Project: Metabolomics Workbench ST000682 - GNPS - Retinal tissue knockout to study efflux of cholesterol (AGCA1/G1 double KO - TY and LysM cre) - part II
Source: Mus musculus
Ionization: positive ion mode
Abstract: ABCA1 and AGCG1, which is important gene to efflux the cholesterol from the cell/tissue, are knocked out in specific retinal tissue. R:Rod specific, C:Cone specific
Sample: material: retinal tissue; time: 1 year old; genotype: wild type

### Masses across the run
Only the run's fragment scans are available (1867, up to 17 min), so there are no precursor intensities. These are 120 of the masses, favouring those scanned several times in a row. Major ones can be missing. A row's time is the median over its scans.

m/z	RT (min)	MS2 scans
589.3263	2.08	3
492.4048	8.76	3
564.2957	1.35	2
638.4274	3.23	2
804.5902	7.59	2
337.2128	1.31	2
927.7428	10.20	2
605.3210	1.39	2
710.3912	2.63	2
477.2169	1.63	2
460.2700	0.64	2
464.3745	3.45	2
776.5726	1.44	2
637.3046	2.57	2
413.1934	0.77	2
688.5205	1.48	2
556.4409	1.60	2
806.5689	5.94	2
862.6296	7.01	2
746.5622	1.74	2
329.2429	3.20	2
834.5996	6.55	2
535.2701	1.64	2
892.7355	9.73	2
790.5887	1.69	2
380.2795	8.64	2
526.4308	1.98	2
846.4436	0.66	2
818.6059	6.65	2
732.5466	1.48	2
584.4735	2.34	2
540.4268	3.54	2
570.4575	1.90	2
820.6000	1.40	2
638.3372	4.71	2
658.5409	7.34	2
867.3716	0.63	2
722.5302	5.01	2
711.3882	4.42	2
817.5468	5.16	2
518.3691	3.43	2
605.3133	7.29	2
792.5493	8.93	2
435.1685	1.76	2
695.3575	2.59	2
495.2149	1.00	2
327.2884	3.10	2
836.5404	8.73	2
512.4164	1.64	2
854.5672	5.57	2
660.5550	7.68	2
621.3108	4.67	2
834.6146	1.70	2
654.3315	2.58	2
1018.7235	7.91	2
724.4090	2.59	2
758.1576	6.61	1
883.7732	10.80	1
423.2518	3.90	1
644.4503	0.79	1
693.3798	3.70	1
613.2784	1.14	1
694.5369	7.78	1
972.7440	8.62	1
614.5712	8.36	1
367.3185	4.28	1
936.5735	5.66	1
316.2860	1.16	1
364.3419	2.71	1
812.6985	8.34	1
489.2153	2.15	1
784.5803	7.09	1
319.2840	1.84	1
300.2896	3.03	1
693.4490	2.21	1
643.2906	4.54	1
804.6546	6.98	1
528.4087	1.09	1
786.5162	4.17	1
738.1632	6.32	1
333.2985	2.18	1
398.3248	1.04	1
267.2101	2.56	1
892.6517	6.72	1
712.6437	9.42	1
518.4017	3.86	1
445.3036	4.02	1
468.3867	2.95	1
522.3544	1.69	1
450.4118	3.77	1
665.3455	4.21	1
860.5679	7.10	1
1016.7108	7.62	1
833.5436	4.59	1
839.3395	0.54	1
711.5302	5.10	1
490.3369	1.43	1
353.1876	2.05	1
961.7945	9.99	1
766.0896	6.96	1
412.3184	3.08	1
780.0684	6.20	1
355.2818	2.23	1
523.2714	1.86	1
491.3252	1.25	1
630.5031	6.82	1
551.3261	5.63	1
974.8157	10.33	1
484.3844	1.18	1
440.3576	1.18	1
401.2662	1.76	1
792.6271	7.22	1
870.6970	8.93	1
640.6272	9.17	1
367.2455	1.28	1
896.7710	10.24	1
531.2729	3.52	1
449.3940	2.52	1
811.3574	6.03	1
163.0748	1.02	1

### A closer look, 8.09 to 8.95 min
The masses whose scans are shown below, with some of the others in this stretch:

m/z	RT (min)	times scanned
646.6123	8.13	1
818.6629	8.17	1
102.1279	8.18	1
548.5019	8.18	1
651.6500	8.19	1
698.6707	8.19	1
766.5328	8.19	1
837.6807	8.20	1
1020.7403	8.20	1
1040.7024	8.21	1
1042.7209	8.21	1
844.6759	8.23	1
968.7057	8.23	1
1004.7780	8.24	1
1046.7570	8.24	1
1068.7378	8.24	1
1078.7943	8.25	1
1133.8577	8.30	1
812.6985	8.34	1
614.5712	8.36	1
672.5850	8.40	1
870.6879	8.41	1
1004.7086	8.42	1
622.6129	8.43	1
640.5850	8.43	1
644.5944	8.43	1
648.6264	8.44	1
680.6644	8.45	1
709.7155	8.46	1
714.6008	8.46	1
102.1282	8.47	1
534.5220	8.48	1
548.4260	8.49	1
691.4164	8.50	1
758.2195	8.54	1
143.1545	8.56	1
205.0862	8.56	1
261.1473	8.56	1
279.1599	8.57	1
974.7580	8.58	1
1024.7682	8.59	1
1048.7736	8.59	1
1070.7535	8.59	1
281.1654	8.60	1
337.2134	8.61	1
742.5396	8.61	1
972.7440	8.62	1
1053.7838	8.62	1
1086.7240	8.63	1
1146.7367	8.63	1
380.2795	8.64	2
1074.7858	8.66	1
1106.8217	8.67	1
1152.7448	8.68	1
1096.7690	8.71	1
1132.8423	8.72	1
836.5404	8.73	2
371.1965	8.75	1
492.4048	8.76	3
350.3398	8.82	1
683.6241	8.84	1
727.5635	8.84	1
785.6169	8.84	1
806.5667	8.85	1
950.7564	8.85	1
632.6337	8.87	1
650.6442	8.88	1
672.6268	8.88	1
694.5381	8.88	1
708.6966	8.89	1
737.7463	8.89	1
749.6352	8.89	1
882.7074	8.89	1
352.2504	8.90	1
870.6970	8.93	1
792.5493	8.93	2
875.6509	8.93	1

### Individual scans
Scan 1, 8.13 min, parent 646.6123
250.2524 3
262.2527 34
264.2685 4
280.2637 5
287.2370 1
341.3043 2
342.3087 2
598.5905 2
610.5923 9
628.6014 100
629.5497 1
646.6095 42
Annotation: C42H80NO3+; most likely C42H79NO3 as [M+H]+. No structure assigned. Likely class: Sphingolipids.
Peak assignments: 262.2527 = C18H32N+; 280.2637 = C18H34NO+; 610.5923 = C42H76NO+ (loss of 2 H2O); 628.6014 = C42H78NO2+ (loss of H2O); 646.6095 = C42H80NO3+ precursor

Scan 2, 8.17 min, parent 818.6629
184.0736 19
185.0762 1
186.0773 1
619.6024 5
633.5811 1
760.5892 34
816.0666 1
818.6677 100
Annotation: phosphatidylcholine; PC 38:0; C46H92NO8P; [M+H]+.
Peak assignments: 184.0736 = C5H15NO4P+; 619.6024 = C41H79O3+ (loss of C5H14NO5P); 760.5892 = C42H83NO8P+ (loss of C4H10); 818.6677 = C46H93NO8P+ precursor

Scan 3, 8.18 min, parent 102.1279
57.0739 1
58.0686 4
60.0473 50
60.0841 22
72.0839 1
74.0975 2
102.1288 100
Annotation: Ion formula probably C6H16N+.

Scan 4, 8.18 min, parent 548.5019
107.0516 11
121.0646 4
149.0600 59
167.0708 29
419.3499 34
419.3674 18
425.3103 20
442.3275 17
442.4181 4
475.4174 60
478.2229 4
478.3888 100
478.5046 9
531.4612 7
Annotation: Ion formula C35H66NO3+; adduct and structure open. Likely class: Fatty Acyls. This scan alone may not settle the call.
Peak assignments: 149.0600 = C9H9O2+; 167.0708 = C9H11O3+; 419.3499 = C27H47O3+ (loss of C8H19N); 475.4174 = C31H55O3+ (loss of C4H11N)

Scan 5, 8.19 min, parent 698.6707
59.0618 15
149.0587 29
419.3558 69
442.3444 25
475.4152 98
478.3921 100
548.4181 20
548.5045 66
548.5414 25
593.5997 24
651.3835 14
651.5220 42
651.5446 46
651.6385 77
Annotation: No formula scored well. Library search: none.

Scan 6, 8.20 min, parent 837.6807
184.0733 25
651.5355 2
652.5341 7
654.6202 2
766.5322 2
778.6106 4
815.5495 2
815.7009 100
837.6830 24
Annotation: Ion formula probably C47H95N2NaO6P+. Some main peaks are unassigned, so the spectrum may be mixed.

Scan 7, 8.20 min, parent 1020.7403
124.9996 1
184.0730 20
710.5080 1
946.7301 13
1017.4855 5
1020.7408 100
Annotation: Probably PC 54:11, C62H102NO8P, as [M+H]+. Another ion of the same compound would help confirm this.
Peak assignments: 184.0730 = C5H15NO4P+; 1020.7408 = C62H103NO8P+ precursor

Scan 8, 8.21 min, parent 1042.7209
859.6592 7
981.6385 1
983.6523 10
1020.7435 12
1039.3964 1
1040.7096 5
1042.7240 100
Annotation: Appears at about the same time as scan 7, and the two masses fit one molecule, C62H102NO8P, as [M+H]+ there and [M+Na]+ here. So this ion is probably C62H102NNaO8P+.
Peak assignments: 983.6523 = C59H93NaO8P+ (loss of C3H9N); 1042.7240 = C62H102NNaO8P+ precursor

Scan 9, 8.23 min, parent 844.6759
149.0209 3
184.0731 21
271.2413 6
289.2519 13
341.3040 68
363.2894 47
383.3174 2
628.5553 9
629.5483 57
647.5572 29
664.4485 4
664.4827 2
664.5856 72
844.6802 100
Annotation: Probably PC 40:1, C48H94NO8P, as [M+H]+.
Peak assignments: 184.0731 = C5H15NO4P+; 271.2413 = C20H31+; 289.2519 = C20H33O+; 341.3040 = C21H41O3+; 363.2894 = C23H39O3+; 664.5856 = C41H78NO5+ (loss of C7H17O3P); 844.6802 = C48H95NO8P+ precursor

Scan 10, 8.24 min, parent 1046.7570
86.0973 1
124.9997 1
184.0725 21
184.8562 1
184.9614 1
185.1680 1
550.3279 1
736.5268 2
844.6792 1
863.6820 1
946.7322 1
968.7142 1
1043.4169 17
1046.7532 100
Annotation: C64H105NO8P+; most likely C64H104NO8P as [M+H]+. No structure assigned.
Peak assignments: 124.9997 = C2H6O4P+; 184.0725 = C5H15NO4P+; 968.7142 = C58H99NO8P+ (loss of C6H6); 1046.7532 = C64H105NO8P+ precursor

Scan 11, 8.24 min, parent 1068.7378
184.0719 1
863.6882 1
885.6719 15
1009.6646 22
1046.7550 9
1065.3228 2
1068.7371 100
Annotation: Elutes with scan 10, and together they fit one molecule, C64H104NO8P, as [M+H]+ there and [M+Na]+ here. The ion is then C64H104NNaO8P+.
Peak assignments: 1009.6646 = C61H95NaO8P+ (loss of C3H9N); 1068.7371 = C64H104NNaO8P+ precursor

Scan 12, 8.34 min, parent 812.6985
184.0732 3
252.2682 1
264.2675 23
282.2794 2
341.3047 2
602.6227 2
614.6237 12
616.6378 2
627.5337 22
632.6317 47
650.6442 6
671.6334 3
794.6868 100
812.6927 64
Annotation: C48H94NO8+; most likely C48H93NO8 as [M+H]+. No structure assigned. Likely class: Sphingolipids.
Peak assignments: 264.2675 = C18H34N+; 614.6237 = C42H80NO+ (loss of C6H14O7); 632.6317 = C42H82NO2+ (loss of C6H12O6); 650.6442 = C42H84NO3+ (loss of C6H10O5); 794.6868 = C48H92NO7+ (loss of H2O); 812.6927 = C48H94NO8+ precursor

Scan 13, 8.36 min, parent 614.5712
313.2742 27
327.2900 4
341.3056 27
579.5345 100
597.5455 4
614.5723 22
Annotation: The fragments point to diacylglycerol: DG 16:0_18:0, C37H72O5, [M+NH4]+.
Peak assignments: 313.2742 = C19H37O3+; 327.2900 = C20H39O3+; 341.3056 = C21H41O3+; 579.5345 = C37H71O4+ (loss of H2O + NH3); 614.5723 = C37H76NO5+ precursor

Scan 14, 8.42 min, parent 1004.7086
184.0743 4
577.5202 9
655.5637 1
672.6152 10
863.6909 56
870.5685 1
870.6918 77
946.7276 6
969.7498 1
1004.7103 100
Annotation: Probably PE 56:12, C61H98NO8P, as [M+H]+.
Peak assignments: 184.0743 = C5H15NO4P+; 577.5202 = C37H69O4+; 1004.7103 = C61H99NO8P+ precursor

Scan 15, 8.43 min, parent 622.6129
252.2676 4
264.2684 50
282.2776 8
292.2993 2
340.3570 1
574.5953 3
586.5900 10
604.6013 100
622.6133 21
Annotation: Level 3: Cer 18:1;O2/22:0 | C40H79NO3 | [M+H]+.
Peak assignments: 252.2676 = C17H34N+; 264.2684 = C18H34N+; 586.5900 = C40H76NO+ (loss of 2 H2O); 604.6013 = C40H78NO2+ (loss of H2O); 622.6133 = C40H80NO3+ precursor

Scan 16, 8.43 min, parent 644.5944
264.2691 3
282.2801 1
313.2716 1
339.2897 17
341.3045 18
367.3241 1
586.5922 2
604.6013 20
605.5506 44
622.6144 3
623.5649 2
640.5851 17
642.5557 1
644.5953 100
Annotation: Appears at about the same time as scan 15, and the two masses fit one molecule, C40H79NO3, as [M+H]+ there and [M+Na]+ here. So this ion is probably C40H79NNaO3+.

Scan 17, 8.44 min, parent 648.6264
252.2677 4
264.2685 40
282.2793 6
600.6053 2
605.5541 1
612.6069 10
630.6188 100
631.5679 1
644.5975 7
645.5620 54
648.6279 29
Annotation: Level 3: Cer 18:1;O2/24:1 | C42H81NO3 | [M+H]+. Double-bond positions are not determined.
Peak assignments: 264.2685 = C18H34N+; 282.2793 = C18H36NO+; 612.6069 = C42H78NO+ (loss of 2 H2O); 630.6188 = C42H80NO2+ (loss of H2O); 648.6279 = C42H82NO3+ precursor

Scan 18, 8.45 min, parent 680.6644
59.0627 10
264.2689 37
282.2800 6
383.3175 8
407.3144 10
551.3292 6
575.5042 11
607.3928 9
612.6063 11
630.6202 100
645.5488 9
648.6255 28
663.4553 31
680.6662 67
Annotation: Likely inorganic or metal-containing ion. This scan alone may not settle the call.

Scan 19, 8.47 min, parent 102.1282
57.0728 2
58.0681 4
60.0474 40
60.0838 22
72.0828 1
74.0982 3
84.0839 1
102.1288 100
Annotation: Ion formula probably C6H16N+.

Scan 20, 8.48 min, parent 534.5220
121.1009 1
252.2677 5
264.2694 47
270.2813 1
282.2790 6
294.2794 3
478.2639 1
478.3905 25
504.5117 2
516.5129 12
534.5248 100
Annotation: Ion formula C35H68NO2+; adduct and structure open. Likely class: Sphingolipids.
Peak assignments: 252.2677 = C17H34N+; 264.2694 = C18H34N+; 282.2790 = C18H36NO+; 294.2794 = C19H36NO+; 516.5129 = C35H66NO+ (loss of H2O); 534.5248 = C35H68NO2+ precursor

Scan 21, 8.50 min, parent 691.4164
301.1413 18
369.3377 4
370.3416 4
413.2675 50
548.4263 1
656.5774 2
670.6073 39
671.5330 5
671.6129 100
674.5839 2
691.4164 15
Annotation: Ion formula probably C40H60NaO8+. Some main peaks are unassigned, so the spectrum may be mixed.

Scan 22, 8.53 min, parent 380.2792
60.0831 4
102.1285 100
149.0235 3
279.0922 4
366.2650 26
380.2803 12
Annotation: Ion formula probably C22H38NO4+. Likely class: Benzene and substituted derivatives.
Chance of each structure: CCCCCCNC(=O)OOC(C)Oc1ccc(C(C(C)C)C(C)C)cc1 as [M+H]+: 0.09; CCC(C)(C)C(O)(C(=O)OCC[N+](CC)(CC)CC)c1ccc(OC)cc1 as [M]+: 0.06; not listed: 0.85
Peak assignments: 102.1285 = C6H16N+; 366.2650 = C21H36NO4+ (loss of CH2); 380.2803 = C22H38NO4+ precursor

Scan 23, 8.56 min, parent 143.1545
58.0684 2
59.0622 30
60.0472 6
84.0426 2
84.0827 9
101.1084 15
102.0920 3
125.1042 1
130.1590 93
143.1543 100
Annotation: Ion formula probably C8H19N2+. This scan alone may not settle the call.

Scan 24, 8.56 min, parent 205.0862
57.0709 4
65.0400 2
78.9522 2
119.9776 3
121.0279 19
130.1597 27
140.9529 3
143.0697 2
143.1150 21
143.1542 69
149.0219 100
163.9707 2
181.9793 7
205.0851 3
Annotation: Ion formula C12H13O3+; adduct and structure open. May be an in-source fragment.

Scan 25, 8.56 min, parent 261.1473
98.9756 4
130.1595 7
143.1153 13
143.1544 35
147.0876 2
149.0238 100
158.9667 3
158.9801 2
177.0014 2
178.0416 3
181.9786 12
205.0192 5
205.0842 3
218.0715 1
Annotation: Ion formula C16H21O3+; adduct and structure open. Another ion of the same compound would help confirm this.
Peak assignments: 149.0238 = C8H5O3+ (loss of C8H16)

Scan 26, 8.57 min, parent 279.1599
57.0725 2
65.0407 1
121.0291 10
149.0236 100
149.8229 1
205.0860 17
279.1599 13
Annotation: C16H23O4+; most likely C16H22O4 as [M+H]+. No structure assigned. Likely class: Benzene and substituted derivatives.
Peak assignments: 121.0291 = C7H5O2+ (loss of C9H18O2); 149.0236 = C8H5O3+ (loss of C8H18O); 205.0860 = C12H13O3+ (loss of C4H10O); 279.1599 = C16H23O4+ precursor

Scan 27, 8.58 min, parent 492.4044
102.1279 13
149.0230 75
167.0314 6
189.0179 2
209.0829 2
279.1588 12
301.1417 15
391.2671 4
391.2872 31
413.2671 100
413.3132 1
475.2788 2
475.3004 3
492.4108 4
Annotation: Ion formula C30H54NO4+; adduct and structure open. This scan alone may not settle the call.
Peak assignments: 102.1279 = C6H16N+; 149.0230 = C8H5O3+; 279.1588 = C16H23O4+; 391.2872 = C24H39O4+ (loss of C6H15N); 492.4108 = C30H54NO4+ precursor

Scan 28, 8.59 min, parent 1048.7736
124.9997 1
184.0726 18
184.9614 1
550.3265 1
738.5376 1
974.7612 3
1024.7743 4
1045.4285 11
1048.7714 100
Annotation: Ion formula probably C64H107NO8P+.
Peak assignments: 124.9997 = C2H6O4P+; 184.0726 = C5H15NO4P+; 1048.7714 = C64H107NO8P+ precursor

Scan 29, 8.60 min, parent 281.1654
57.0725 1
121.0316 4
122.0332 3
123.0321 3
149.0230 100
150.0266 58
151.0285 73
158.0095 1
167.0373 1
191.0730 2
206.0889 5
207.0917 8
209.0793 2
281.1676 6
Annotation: Ion formula C16H23O4+; adduct and structure open. What was isolated is the M+2 isotope of that ion.

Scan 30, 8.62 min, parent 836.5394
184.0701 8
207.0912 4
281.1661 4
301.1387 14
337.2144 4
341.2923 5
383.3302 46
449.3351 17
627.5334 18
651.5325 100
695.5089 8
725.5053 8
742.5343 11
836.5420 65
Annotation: Fragments are those of a phosphatidylserine. Mass fits PS 40:6, C46H78NO10P, as [M+H]+.
Peak assignments: 337.2144 = C16H34O5P+; 383.3302 = C27H43O+; 627.5334 = C41H71O4+; 836.5420 = C46H79NO10P+ precursor

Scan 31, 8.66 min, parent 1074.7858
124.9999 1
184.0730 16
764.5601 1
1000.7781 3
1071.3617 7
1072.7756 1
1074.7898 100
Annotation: Tentatively the lipid PC 58:12 (C66H108NO8P, [M+H]+). Another ion of the same compound would help confirm this.
Peak assignments: 124.9999 = C2H6O4P+; 184.0730 = C5H15NO4P+; 1074.7898 = C66H109NO8P+ precursor

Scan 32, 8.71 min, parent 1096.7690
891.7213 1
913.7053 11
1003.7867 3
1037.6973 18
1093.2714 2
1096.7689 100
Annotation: Appears at about the same time as scan 31, and the two masses fit one molecule, C66H108NO8P, as [M+H]+ there and [M+Na]+ here. So this ion is probably C66H108NNaO8P+.
Peak assignments: 1003.7867 = C64H108O6P+ (loss of C2NNaO2); 1037.6973 = C63H99NaO8P+ (loss of C3H9N); 1096.7689 = C66H108NNaO8P+ precursor

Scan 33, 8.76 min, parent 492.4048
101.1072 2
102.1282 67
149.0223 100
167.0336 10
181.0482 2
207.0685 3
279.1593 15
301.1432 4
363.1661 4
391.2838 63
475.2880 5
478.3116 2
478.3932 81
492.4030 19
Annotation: Ion formula probably C30H54NO4+. This scan alone may not settle the call.

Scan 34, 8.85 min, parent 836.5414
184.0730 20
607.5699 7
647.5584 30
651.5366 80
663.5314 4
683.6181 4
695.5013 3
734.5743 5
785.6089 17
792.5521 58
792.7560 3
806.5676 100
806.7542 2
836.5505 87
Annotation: Fragments are those of a phosphatidylserine. Mass fits PS 40:6, C46H78NO10P, as [M+H]+.
Peak assignments: 647.5584 = C41H75O5+ (loss of C5H4NO5P); 792.5521 = C45H79NO8P+ (loss of CO2); 836.5505 = C46H79NO10P+ precursor

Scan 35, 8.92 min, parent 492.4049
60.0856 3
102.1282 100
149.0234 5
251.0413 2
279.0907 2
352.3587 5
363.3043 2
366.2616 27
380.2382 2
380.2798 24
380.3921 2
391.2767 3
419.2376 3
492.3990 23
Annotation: Ion formula probably C30H54NO4+.
Chance of each structure for C30H53NO4 [M+H]+: CCCCCCNC(=O)CCC(C)C1CCC2C3C(O)CC4CC(O)CCC4(C)C3CC(O)C12C: 0.11; CCCCCCNC(=O)CCC(C)C1CCC2C3C(O)C(O)C4CC(O)CCC4(C)C3CCC12C (in silico): 0.05; not listed: 0.84
Peak assignments: 102.1282 = C6H16N+; 149.0234 = C8H5O3+; 352.3587 = C23H46NO+ (loss of C7H8O3); 380.2798 = C22H38NO4+ (loss of C8H16)

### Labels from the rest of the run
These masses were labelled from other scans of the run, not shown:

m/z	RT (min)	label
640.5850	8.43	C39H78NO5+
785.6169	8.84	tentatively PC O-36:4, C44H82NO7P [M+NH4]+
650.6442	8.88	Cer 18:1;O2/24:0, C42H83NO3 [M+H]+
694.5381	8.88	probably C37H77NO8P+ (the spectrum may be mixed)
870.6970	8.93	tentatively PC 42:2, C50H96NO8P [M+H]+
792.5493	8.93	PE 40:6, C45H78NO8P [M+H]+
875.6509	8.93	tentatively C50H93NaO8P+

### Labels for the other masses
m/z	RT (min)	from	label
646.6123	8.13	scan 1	probably C42H79NO3 [M+H]+
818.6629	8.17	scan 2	PC 38:0, C46H92NO8P [M+H]+
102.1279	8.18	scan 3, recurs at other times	tentatively C6H16N+ (perhaps background, or a peak's tail)
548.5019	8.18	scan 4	probably C35H66NO3+
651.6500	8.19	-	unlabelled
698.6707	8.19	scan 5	unlabelled
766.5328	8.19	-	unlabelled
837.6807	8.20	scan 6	tentatively C47H95N2NaO6P+ (the spectrum may be mixed)
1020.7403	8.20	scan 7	likely PC 54:11, C62H102NO8P [M+H]+
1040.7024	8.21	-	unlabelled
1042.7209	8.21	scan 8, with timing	probably [M+Na]+ of the molecule that gives 1020.7403 (likely PC 54:11)
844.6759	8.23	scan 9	likely PC 40:1, C48H94NO8P [M+H]+
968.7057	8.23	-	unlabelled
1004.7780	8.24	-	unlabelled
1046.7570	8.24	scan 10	probably C64H104NO8P [M+H]+
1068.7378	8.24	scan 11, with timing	probably [M+Na]+ of the molecule that gives 1046.7570 (C64H104NO8P)
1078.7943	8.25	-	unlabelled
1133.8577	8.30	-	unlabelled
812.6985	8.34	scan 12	probably C48H93NO8 [M+H]+
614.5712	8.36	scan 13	DG 16:0_18:0, C37H72O5 [M+NH4]+
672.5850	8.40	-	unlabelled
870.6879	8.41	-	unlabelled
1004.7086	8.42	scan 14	likely PE 56:12, C61H98NO8P [M+H]+
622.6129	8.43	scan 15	Cer 18:1;O2/22:0, C40H79NO3 [M+H]+
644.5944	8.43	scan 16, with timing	probably [M+Na]+ of the molecule that gives 622.6129 (Cer 18:1;O2/22:0)
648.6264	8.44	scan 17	Cer 18:1;O2/24:1, C42H81NO3 [M+H]+
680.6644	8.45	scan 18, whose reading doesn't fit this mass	unlabelled
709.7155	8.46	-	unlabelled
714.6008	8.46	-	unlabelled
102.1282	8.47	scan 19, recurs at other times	tentatively C6H16N+ (perhaps background, or a peak's tail)
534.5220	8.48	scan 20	C35H68NO2+
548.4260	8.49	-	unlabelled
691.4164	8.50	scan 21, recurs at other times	tentatively C40H60NaO8+ (the spectrum may be mixed) (perhaps background, or a peak's tail)
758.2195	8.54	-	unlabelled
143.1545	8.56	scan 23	tentatively C8H19N2+
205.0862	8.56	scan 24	probably C12H13O3+
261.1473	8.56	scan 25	probably C16H21O3+
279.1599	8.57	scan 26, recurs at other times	probably C16H22O4 [M+H]+ (perhaps background, or a peak's tail)
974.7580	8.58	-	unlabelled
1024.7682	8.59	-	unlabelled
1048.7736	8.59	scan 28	tentatively C64H107NO8P+
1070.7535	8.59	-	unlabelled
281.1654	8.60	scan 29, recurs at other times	perhaps an isotope peak of C16H23O4+ (perhaps background, or a peak's tail)
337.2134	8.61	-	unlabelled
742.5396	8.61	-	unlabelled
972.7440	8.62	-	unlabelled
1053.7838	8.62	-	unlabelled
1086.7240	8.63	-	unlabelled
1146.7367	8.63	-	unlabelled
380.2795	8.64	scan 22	tentatively C22H38NO4+
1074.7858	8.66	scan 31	tentatively PC 58:12, C66H108NO8P [M+H]+
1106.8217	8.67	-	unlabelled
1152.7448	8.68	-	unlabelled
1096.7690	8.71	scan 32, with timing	probably [M+Na]+ of the molecule that gives 1074.7858 (tentatively PC 58:12)
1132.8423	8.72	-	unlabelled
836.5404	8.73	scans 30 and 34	PS 40:6, C46H78NO10P [M+H]+
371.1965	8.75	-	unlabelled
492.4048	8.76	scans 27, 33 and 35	probably C30H54NO4+
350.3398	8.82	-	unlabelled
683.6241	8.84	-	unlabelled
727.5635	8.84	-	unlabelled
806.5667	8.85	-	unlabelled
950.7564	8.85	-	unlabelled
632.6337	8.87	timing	probably [M+H-H2O]+ of the molecule that gives 650.6442 (Cer 18:1;O2/24:0)
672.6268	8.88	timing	probably [M+Na]+ of the molecule that gives 650.6442 (Cer 18:1;O2/24:0)
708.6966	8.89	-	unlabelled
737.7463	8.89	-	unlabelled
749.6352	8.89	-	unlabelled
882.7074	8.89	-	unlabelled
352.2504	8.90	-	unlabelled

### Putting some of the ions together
- At 8.20 min, 2 masses probably come from one molecule, likely PC 54:11 (C62H102NO8P): 1020.7403 [M+H]+ and 1042.7209 [M+Na]+.
- At 8.24 min, 2 masses probably come from one molecule, C64H104NO8P: 1046.7570 [M+H]+ and 1068.7378 [M+Na]+.
- At 8.43 min, 2 masses probably come from one molecule, Cer 18:1;O2/22:0 (C40H79NO3): 622.6129 [M+H]+ and 644.5944 [M+Na]+.
- At 8.66 min, 2 masses probably come from one molecule, tentatively PC 58:12 (C66H108NO8P): 1074.7858 [M+H]+ and 1096.7690 [M+Na]+.
- At 8.88 min, 3 masses probably come from one molecule, Cer 18:1;O2/24:0 (C42H83NO3): 650.6442 [M+H]+, 672.6268 [M+Na]+ and 632.6337 [M+H-H2O]+.